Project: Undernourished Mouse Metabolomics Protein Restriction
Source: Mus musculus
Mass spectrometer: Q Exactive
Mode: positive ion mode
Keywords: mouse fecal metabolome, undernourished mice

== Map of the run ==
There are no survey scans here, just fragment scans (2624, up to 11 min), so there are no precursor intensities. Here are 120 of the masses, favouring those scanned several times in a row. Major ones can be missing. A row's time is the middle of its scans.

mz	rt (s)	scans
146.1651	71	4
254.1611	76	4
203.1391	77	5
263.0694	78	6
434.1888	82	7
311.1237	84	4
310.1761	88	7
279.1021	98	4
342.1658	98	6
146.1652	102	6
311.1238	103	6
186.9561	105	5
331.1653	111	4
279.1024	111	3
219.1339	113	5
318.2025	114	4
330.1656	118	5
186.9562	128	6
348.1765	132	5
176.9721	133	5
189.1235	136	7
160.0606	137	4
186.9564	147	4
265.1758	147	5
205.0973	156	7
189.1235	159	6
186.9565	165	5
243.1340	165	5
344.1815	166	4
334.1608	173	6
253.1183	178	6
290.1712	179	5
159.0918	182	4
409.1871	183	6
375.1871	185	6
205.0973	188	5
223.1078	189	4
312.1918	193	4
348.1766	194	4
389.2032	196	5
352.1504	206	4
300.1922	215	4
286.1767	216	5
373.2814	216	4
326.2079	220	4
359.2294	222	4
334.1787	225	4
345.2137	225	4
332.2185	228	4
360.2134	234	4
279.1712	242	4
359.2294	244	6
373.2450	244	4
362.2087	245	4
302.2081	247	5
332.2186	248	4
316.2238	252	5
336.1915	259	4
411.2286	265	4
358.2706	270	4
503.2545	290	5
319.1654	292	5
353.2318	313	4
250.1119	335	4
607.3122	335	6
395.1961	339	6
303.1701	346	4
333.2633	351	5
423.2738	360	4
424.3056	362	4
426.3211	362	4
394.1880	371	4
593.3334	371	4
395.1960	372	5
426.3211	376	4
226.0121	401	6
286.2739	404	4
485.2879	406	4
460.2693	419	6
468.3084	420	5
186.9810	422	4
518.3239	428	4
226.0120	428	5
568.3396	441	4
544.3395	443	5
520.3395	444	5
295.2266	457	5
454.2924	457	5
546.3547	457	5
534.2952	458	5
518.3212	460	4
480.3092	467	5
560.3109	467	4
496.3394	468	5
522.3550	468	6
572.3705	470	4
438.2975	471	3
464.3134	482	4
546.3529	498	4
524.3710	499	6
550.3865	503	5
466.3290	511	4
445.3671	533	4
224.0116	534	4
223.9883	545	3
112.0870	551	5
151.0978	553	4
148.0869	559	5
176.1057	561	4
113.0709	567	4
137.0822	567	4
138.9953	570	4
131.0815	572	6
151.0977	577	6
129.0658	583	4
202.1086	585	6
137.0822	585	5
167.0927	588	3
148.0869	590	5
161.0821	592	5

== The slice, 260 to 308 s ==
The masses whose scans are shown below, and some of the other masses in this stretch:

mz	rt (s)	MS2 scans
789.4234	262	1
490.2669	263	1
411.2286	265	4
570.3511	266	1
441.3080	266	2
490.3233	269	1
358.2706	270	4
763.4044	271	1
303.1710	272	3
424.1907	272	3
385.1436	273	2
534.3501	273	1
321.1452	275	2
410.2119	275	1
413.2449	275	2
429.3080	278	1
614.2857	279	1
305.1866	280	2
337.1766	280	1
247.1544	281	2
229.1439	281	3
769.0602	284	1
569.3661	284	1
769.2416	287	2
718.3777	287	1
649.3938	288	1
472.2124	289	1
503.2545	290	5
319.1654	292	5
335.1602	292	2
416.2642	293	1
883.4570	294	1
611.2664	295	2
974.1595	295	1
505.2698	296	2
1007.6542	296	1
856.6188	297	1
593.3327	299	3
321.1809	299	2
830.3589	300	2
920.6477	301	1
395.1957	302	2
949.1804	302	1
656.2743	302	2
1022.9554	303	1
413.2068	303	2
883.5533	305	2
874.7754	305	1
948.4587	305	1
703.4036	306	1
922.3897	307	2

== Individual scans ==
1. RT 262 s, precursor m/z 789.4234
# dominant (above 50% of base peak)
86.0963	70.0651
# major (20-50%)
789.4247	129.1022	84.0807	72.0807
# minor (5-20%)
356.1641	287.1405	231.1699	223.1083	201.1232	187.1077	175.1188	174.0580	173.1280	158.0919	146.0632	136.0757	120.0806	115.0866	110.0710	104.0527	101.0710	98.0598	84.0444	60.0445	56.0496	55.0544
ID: Small ions: 173.1280 C8H17N2O2+, 158.0919 C6H12N3O2+, 136.0757 C8H10NO+, 129.1022 C6H13N2O+, 120.0806 C8H10N+, 115.0866 C5H11N2O+, 110.0710 C5H8N3+, 101.0710 C4H9N2O+, 98.0598 C5H8NO+, 86.0963 C5H12N+, 84.0807 C5H10N+, 84.0444 C4H6NO+, 72.0807 C4H10N+, 70.0651 C4H8N+, 60.0445 C2H6NO+, 56.0496 C3H6N+, 55.0544 C4H7+.

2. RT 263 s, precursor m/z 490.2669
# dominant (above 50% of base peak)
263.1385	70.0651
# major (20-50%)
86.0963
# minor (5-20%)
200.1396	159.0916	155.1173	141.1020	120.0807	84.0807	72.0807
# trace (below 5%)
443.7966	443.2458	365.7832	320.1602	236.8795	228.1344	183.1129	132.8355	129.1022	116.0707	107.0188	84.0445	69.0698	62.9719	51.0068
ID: C24H36N5O6+; most likely C24H35N5O6 as [M+H]+. No structure assigned. Confidence 0.95.
Peak assignments: m/z 70.0651 C4H8N+; m/z 72.0807 C4H10N+; m/z 84.0807 C5H10N+; m/z 86.0963 C5H12N+; m/z 116.0707 C5H10NO2+; m/z 120.0807 C8H10N+; m/z 141.1020 C7H13N2O+; m/z 155.1173 C8H15N2O+; m/z 159.0916 C10H11N2+; m/z 200.1396 C9H18N3O2+; m/z 228.1344 C10H18N3O3+; m/z 263.1385 C14H19N2O3+
Structure candidates for C24H35N5O6 [M+H]+, most likely first: CCC(C)C(NC(=O)C(N)CC(N)=O)C(=O)N1CCCC1C(=O)NC(Cc1ccccc1)C(=O)O (in silico) (0.17); not listed (0.83)

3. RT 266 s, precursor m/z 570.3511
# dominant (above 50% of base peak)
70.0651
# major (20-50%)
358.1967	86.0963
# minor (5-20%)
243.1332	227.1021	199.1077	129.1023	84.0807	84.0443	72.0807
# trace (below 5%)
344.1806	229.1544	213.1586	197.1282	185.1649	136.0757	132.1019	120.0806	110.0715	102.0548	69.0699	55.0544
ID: C27H48N5O8+; most likely C27H47N5O8 as [M+H]+. No structure assigned. Confidence 0.99.
Peak assignments: m/z 70.0651 C4H8N+; m/z 72.0807 C4H10N+; m/z 84.0443 C4H6NO+; m/z 84.0807 C5H10N+; m/z 86.0963 C5H12N+; m/z 120.0806 C8H10N+; m/z 129.1023 C6H13N2O+; m/z 199.1077 C9H15N2O3+; m/z 227.1021 C10H15N2O4+; m/z 229.1544 C11H21N2O3+; m/z 243.1332 C11H19N2O4+; m/z 358.1967 C16H28N3O6+

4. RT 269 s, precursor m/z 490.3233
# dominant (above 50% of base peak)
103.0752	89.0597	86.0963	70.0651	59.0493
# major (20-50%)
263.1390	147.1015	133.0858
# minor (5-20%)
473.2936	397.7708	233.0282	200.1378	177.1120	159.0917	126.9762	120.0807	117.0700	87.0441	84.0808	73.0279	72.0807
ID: Ion formula C21H48NO11+; adduct and structure open. Confidence 1.00. Class: Organooxygen compounds.
Peak assignments: m/z 59.0493 C3H7O+; m/z 73.0279 C3H5O2+; m/z 87.0441 C4H7O2+; m/z 89.0597 C4H9O2+; m/z 103.0752 C5H11O2+; m/z 117.0700 C9H9+; m/z 133.0858 C6H13O3+; m/z 147.1015 C7H15O3+; m/z 177.1120 C8H17O4+; m/z 473.2936 C21H45O11+ (NH3 lost)

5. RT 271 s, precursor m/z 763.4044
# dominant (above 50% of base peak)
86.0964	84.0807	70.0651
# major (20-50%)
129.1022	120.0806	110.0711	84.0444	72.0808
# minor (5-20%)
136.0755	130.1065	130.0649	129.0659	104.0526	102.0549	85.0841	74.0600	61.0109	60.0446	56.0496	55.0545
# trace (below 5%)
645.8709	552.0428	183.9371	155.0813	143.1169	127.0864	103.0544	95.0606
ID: Small ions: 136.0755 C8H10NO+, 130.0649 C9H8N+, 129.1022 C6H13N2O+, 129.0659 C5H9N2O2+, 120.0806 C8H10N+, 110.0711 C5H8N3+, 102.0549 C4H8NO2+, 86.0964 C5H12N+, 84.0807 C5H10N+, 84.0444 C4H6NO+, 74.0600 C3H8NO+, 72.0808 C4H10N+, 70.0651 C4H8N+, 60.0446 C2H6NO+, 56.0496 C3H6N+, 55.0545 C4H7+.

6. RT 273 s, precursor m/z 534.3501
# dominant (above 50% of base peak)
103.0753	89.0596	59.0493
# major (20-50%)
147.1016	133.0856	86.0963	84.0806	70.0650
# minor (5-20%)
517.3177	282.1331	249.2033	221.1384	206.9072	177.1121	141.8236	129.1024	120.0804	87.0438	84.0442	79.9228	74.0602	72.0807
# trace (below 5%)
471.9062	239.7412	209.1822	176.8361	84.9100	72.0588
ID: Ion formula C23H52NO12+; adduct and structure open. Confidence 0.99. Class: Organooxygen compounds.
Peak assignments: m/z 59.0493 C3H7O+; m/z 87.0438 C4H7O2+; m/z 89.0596 C4H9O2+; m/z 103.0753 C5H11O2+; m/z 133.0856 C6H13O3+; m/z 147.1016 C7H15O3+; m/z 177.1121 C8H17O4+; m/z 221.1384 C10H21O5+; m/z 282.1331 C14H20NO5+

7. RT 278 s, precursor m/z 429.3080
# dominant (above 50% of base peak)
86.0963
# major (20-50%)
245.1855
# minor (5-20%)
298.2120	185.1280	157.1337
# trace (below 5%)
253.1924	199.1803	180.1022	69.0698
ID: C21H41N4O5+; most likely C21H40N4O5 as [M+H]+. No structure assigned. Confidence 0.98. Class: Polypeptides.
Peak assignments: m/z 69.0698 C5H9+; m/z 86.0963 C5H12N+; m/z 157.1337 C8H17N2O+; m/z 185.1280 C9H17N2O2+; m/z 245.1855 C12H25N2O3+ (C9H16N2O2 lost); m/z 298.2120 C15H28N3O3+ (C6H13NO2 lost)

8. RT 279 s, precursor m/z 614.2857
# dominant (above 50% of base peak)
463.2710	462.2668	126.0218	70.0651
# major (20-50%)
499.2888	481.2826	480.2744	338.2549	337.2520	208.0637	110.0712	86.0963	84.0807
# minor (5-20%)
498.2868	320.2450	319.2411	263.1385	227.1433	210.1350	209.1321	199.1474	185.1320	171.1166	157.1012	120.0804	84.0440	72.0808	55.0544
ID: [M+NH4]+ of C26H45NO10S2; a weak lead is 3-Sulfocholyltaurine, CC(CCC(=O)NCCS(=O)(=O)O)C1CCC2C3C(O)CC4CC(OS(=O)(=O)O)CCC4(C)C3CC(O)C12C or something close to it. Confidence 0.51. Class: Steroids and steroid derivatives. The selected precursor is its M+1 isotope peak.

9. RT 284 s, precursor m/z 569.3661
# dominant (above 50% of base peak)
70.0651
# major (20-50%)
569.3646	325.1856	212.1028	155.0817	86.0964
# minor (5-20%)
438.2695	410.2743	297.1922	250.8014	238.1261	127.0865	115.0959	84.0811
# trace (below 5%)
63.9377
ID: C27H49N6O7+; most likely C27H48N6O7 as [M+H]+. No structure assigned. Confidence 0.99. Class: Polypeptides.
Peak assignments: m/z 70.0651 C4H8N+; m/z 84.0811 C5H10N+; m/z 86.0964 C5H12N+; m/z 127.0865 C6H11N2O+; m/z 155.0817 C7H11N2O2+; m/z 212.1028 C9H14N3O3+; m/z 297.1922 C14H25N4O3+; m/z 325.1856 C15H25N4O4+; m/z 410.2743 C20H36N5O4+ (C7H13NO3 lost); m/z 438.2695 C21H36N5O5+ (C6H13NO2 lost); m/z 569.3646 C27H49N6O7+ (precursor)

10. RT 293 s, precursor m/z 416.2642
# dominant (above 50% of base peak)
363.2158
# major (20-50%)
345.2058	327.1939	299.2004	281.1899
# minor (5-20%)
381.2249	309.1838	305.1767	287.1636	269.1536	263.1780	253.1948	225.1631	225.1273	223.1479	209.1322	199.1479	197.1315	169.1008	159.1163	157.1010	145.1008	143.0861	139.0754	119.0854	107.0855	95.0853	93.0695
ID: C21H38NO7+; most likely C21H34O7 as [M+NH4]+. No structure assigned. Confidence 0.84.
Peak assignments: m/z 93.0695 C7H9+; m/z 95.0853 C7H11+; m/z 107.0855 C8H11+; m/z 119.0854 C9H11+; m/z 139.0754 C8H11O2+; m/z 143.0861 C11H11+; m/z 145.1008 C11H13+; m/z 157.1010 C12H13+; m/z 159.1163 C12H15+; m/z 169.1008 C13H13+; m/z 197.1315 C15H17+; m/z 199.1479 C15H19+; m/z 209.1322 C16H17+; m/z 223.1479 C17H19+; m/z 225.1273 C16H17O+; m/z 225.1631 C17H21+; m/z 253.1948 C19H25+; m/z 269.1536 C18H21O2+; m/z 281.1899 C20H25O+; m/z 287.1636 C18H23O3+; m/z 299.2004 C20H27O2+; m/z 327.1939 C21H27O3+; m/z 345.2058 C21H29O4+; m/z 363.2158 C21H31O5+ (2 H2O + NH3 lost)

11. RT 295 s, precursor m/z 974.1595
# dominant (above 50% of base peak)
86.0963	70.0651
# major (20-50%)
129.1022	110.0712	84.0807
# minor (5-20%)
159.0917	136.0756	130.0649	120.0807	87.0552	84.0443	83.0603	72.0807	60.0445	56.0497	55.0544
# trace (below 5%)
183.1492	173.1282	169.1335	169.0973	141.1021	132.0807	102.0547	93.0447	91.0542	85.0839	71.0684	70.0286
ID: Small ions: 159.0917 C10H11N2+, 136.0756 C8H10NO+, 130.0649 C9H8N+, 129.1022 C6H13N2O+, 120.0807 C8H10N+, 110.0712 C5H8N3+, 87.0552 C3H7N2O+, 86.0963 C5H12N+, 84.0807 C5H10N+, 84.0443 C4H6NO+, 83.0603 C4H7N2+, 72.0807 C4H10N+, 70.0651 C4H8N+, 60.0445 C2H6NO+, 56.0497 C3H6N+, 55.0544 C4H7+.

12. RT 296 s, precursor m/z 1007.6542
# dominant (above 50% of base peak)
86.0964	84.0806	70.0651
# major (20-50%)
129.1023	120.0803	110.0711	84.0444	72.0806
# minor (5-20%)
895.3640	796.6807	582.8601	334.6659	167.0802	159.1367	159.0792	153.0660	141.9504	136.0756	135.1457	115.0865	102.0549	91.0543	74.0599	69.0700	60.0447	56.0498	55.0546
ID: Small ions: 153.0660 C7H9N2O2+, 136.0756 C8H10NO+, 129.1023 C6H13N2O+, 120.0803 C8H10N+, 115.0865 C5H11N2O+, 110.0711 C5H8N3+, 102.0549 C4H8NO2+, 91.0543 C7H7+, 86.0964 C5H12N+, 84.0806 C5H10N+, 84.0444 C4H6NO+, 74.0599 C3H8NO+, 72.0806 C4H10N+, 70.0651 C4H8N+, 69.0700 C5H9+, 60.0447 C2H6NO+, 56.0498 C3H6N+, 55.0546 C4H7+.

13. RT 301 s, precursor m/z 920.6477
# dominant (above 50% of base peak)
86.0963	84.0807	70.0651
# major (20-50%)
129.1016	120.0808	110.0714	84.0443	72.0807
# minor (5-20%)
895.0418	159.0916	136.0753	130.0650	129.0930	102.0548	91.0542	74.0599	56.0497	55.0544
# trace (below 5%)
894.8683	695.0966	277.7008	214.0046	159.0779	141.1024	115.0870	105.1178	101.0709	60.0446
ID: Small ions: 159.0916 C10H11N2+, 136.0753 C8H10NO+, 130.0650 C9H8N+, 120.0808 C8H10N+, 110.0714 C5H8N3+, 102.0548 C4H8NO2+, 91.0542 C7H7+, 86.0963 C5H12N+, 84.0807 C5H10N+, 84.0443 C4H6NO+, 74.0599 C3H8NO+, 72.0807 C4H10N+, 70.0651 C4H8N+, 56.0497 C3H6N+, 55.0544 C4H7+.

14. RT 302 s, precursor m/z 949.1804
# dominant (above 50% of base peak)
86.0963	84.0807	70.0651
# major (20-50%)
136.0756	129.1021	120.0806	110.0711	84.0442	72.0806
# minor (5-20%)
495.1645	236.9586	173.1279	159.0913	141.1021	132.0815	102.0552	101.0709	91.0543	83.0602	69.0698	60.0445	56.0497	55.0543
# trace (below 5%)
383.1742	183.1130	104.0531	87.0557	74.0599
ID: Small ions: 159.0913 C10H11N2+, 141.1021 C7H13N2O+, 136.0756 C8H10NO+, 129.1021 C6H13N2O+, 120.0806 C8H10N+, 110.0711 C5H8N3+, 102.0552 C4H8NO2+, 101.0709 C4H9N2O+, 91.0543 C7H7+, 86.0963 C5H12N+, 84.0807 C5H10N+, 84.0442 C4H6NO+, 83.0602 C4H7N2+, 72.0806 C4H10N+, 70.0651 C4H8N+, 69.0698 C5H9+, 60.0445 C2H6NO+, 56.0497 C3H6N+, 55.0543 C4H7+.

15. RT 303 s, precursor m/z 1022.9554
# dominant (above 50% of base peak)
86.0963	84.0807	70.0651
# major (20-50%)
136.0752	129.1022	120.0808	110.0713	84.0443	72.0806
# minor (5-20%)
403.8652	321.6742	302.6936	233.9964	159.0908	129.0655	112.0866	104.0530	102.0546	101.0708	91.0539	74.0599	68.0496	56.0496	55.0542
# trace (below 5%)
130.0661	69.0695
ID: Small ions: 129.1022 C6H13N2O+, 129.0655 C5H9N2O2+, 120.0808 C8H10N+, 112.0866 C5H10N3+, 110.0713 C5H8N3+, 102.0546 C4H8NO2+, 101.0708 C4H9N2O+, 91.0539 C7H7+, 86.0963 C5H12N+, 84.0807 C5H10N+, 84.0443 C4H6NO+, 74.0599 C3H8NO+, 72.0806 C4H10N+, 70.0651 C4H8N+, 68.0496 C4H6N+, 56.0496 C3H6N+, 55.0542 C4H7+.

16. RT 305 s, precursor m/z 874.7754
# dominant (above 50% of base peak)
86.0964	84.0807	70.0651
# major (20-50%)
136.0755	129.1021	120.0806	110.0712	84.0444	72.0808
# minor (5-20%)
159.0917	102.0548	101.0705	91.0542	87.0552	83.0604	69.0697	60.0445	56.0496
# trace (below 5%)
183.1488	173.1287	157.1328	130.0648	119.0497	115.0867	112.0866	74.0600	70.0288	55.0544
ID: Small ions: 159.0917 C10H11N2+, 136.0755 C8H10NO+, 129.1021 C6H13N2O+, 120.0806 C8H10N+, 110.0712 C5H8N3+, 102.0548 C4H8NO2+, 101.0705 C4H9N2O+, 91.0542 C7H7+, 87.0552 C3H7N2O+, 86.0964 C5H12N+, 84.0807 C5H10N+, 84.0444 C4H6NO+, 83.0604 C4H7N2+, 72.0808 C4H10N+, 70.0651 C4H8N+, 69.0697 C5H9+, 60.0445 C2H6NO+, 56.0496 C3H6N+.

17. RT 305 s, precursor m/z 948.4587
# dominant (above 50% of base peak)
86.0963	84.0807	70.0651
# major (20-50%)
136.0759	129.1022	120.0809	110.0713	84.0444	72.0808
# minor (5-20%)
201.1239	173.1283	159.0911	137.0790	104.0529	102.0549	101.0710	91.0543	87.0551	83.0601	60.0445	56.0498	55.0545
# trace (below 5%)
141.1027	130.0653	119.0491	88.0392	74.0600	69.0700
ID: Small ions: 173.1283 C8H17N2O2+, 159.0911 C10H11N2+, 136.0759 C8H10NO+, 129.1022 C6H13N2O+, 120.0809 C8H10N+, 110.0713 C5H8N3+, 102.0549 C4H8NO2+, 101.0710 C4H9N2O+, 91.0543 C7H7+, 87.0551 C3H7N2O+, 86.0963 C5H12N+, 84.0807 C5H10N+, 84.0444 C4H6NO+, 83.0601 C4H7N2+, 72.0808 C4H10N+, 70.0651 C4H8N+, 60.0445 C2H6NO+, 56.0498 C3H6N+, 55.0545 C4H7+.

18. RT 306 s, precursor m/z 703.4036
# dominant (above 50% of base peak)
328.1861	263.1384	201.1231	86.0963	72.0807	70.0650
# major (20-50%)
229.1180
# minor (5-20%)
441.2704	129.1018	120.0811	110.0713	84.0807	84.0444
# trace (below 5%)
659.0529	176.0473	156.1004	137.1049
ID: C35H55N6O9+; most likely C35H54N6O9 as [M+H]+. No structure assigned. Confidence 0.99. Class: Polypeptides.
Peak assignments: m/z 70.0650 C4H8N+; m/z 72.0807 C4H10N+; m/z 84.0444 C4H6NO+; m/z 84.0807 C5H10N+; m/z 86.0963 C5H12N+; m/z 110.0713 C5H8N3+; m/z 120.0811 C8H10N+; m/z 129.1018 C6H13N2O+; m/z 201.1231 C9H17N2O3+; m/z 229.1180 C10H17N2O4+; m/z 263.1384 C14H19N2O3+; m/z 328.1861 C15H26N3O5+; m/z 441.2704 C21H37N4O6+

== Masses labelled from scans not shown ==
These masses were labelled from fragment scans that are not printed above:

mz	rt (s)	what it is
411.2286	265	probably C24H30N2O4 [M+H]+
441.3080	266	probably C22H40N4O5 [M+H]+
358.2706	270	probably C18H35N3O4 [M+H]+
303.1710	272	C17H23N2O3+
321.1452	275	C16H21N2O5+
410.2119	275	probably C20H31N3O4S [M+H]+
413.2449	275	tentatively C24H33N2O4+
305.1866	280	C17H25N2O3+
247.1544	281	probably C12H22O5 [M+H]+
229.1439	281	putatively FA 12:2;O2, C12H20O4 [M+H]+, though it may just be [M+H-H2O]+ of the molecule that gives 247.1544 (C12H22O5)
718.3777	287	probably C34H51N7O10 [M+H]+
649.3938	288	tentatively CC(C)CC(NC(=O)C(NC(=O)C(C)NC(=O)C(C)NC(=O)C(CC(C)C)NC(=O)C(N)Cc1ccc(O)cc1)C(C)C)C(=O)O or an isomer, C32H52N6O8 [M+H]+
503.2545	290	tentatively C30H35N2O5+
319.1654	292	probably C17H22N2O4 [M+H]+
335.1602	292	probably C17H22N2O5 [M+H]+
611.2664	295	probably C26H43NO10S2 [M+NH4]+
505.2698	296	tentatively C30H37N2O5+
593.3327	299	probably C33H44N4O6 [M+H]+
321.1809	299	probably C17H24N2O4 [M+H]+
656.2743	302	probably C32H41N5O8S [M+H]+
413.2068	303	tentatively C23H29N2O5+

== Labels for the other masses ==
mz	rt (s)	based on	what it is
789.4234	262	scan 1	unassigned
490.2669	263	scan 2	probably C24H35N5O6 [M+H]+
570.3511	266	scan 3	probably C27H47N5O8 [M+H]+
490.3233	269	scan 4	C21H48NO11+
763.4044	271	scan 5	unassigned
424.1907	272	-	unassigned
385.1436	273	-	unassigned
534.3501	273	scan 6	C23H52NO12+
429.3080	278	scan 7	probably C21H40N4O5 [M+H]+
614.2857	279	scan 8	perhaps an isotope peak of C26H49N2O10S2+
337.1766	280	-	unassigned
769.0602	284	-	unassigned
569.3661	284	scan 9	probably C27H48N6O7 [M+H]+
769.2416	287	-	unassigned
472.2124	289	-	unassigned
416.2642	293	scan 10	probably C21H34O7 [M+NH4]+
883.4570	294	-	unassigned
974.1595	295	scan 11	unassigned
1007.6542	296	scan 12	unassigned
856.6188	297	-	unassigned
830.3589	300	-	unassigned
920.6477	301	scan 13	unassigned
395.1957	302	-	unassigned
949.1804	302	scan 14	unassigned
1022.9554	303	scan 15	unassigned
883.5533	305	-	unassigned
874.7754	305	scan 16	unassigned
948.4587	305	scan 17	unassigned
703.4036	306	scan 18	probably C35H54N6O9 [M+H]+
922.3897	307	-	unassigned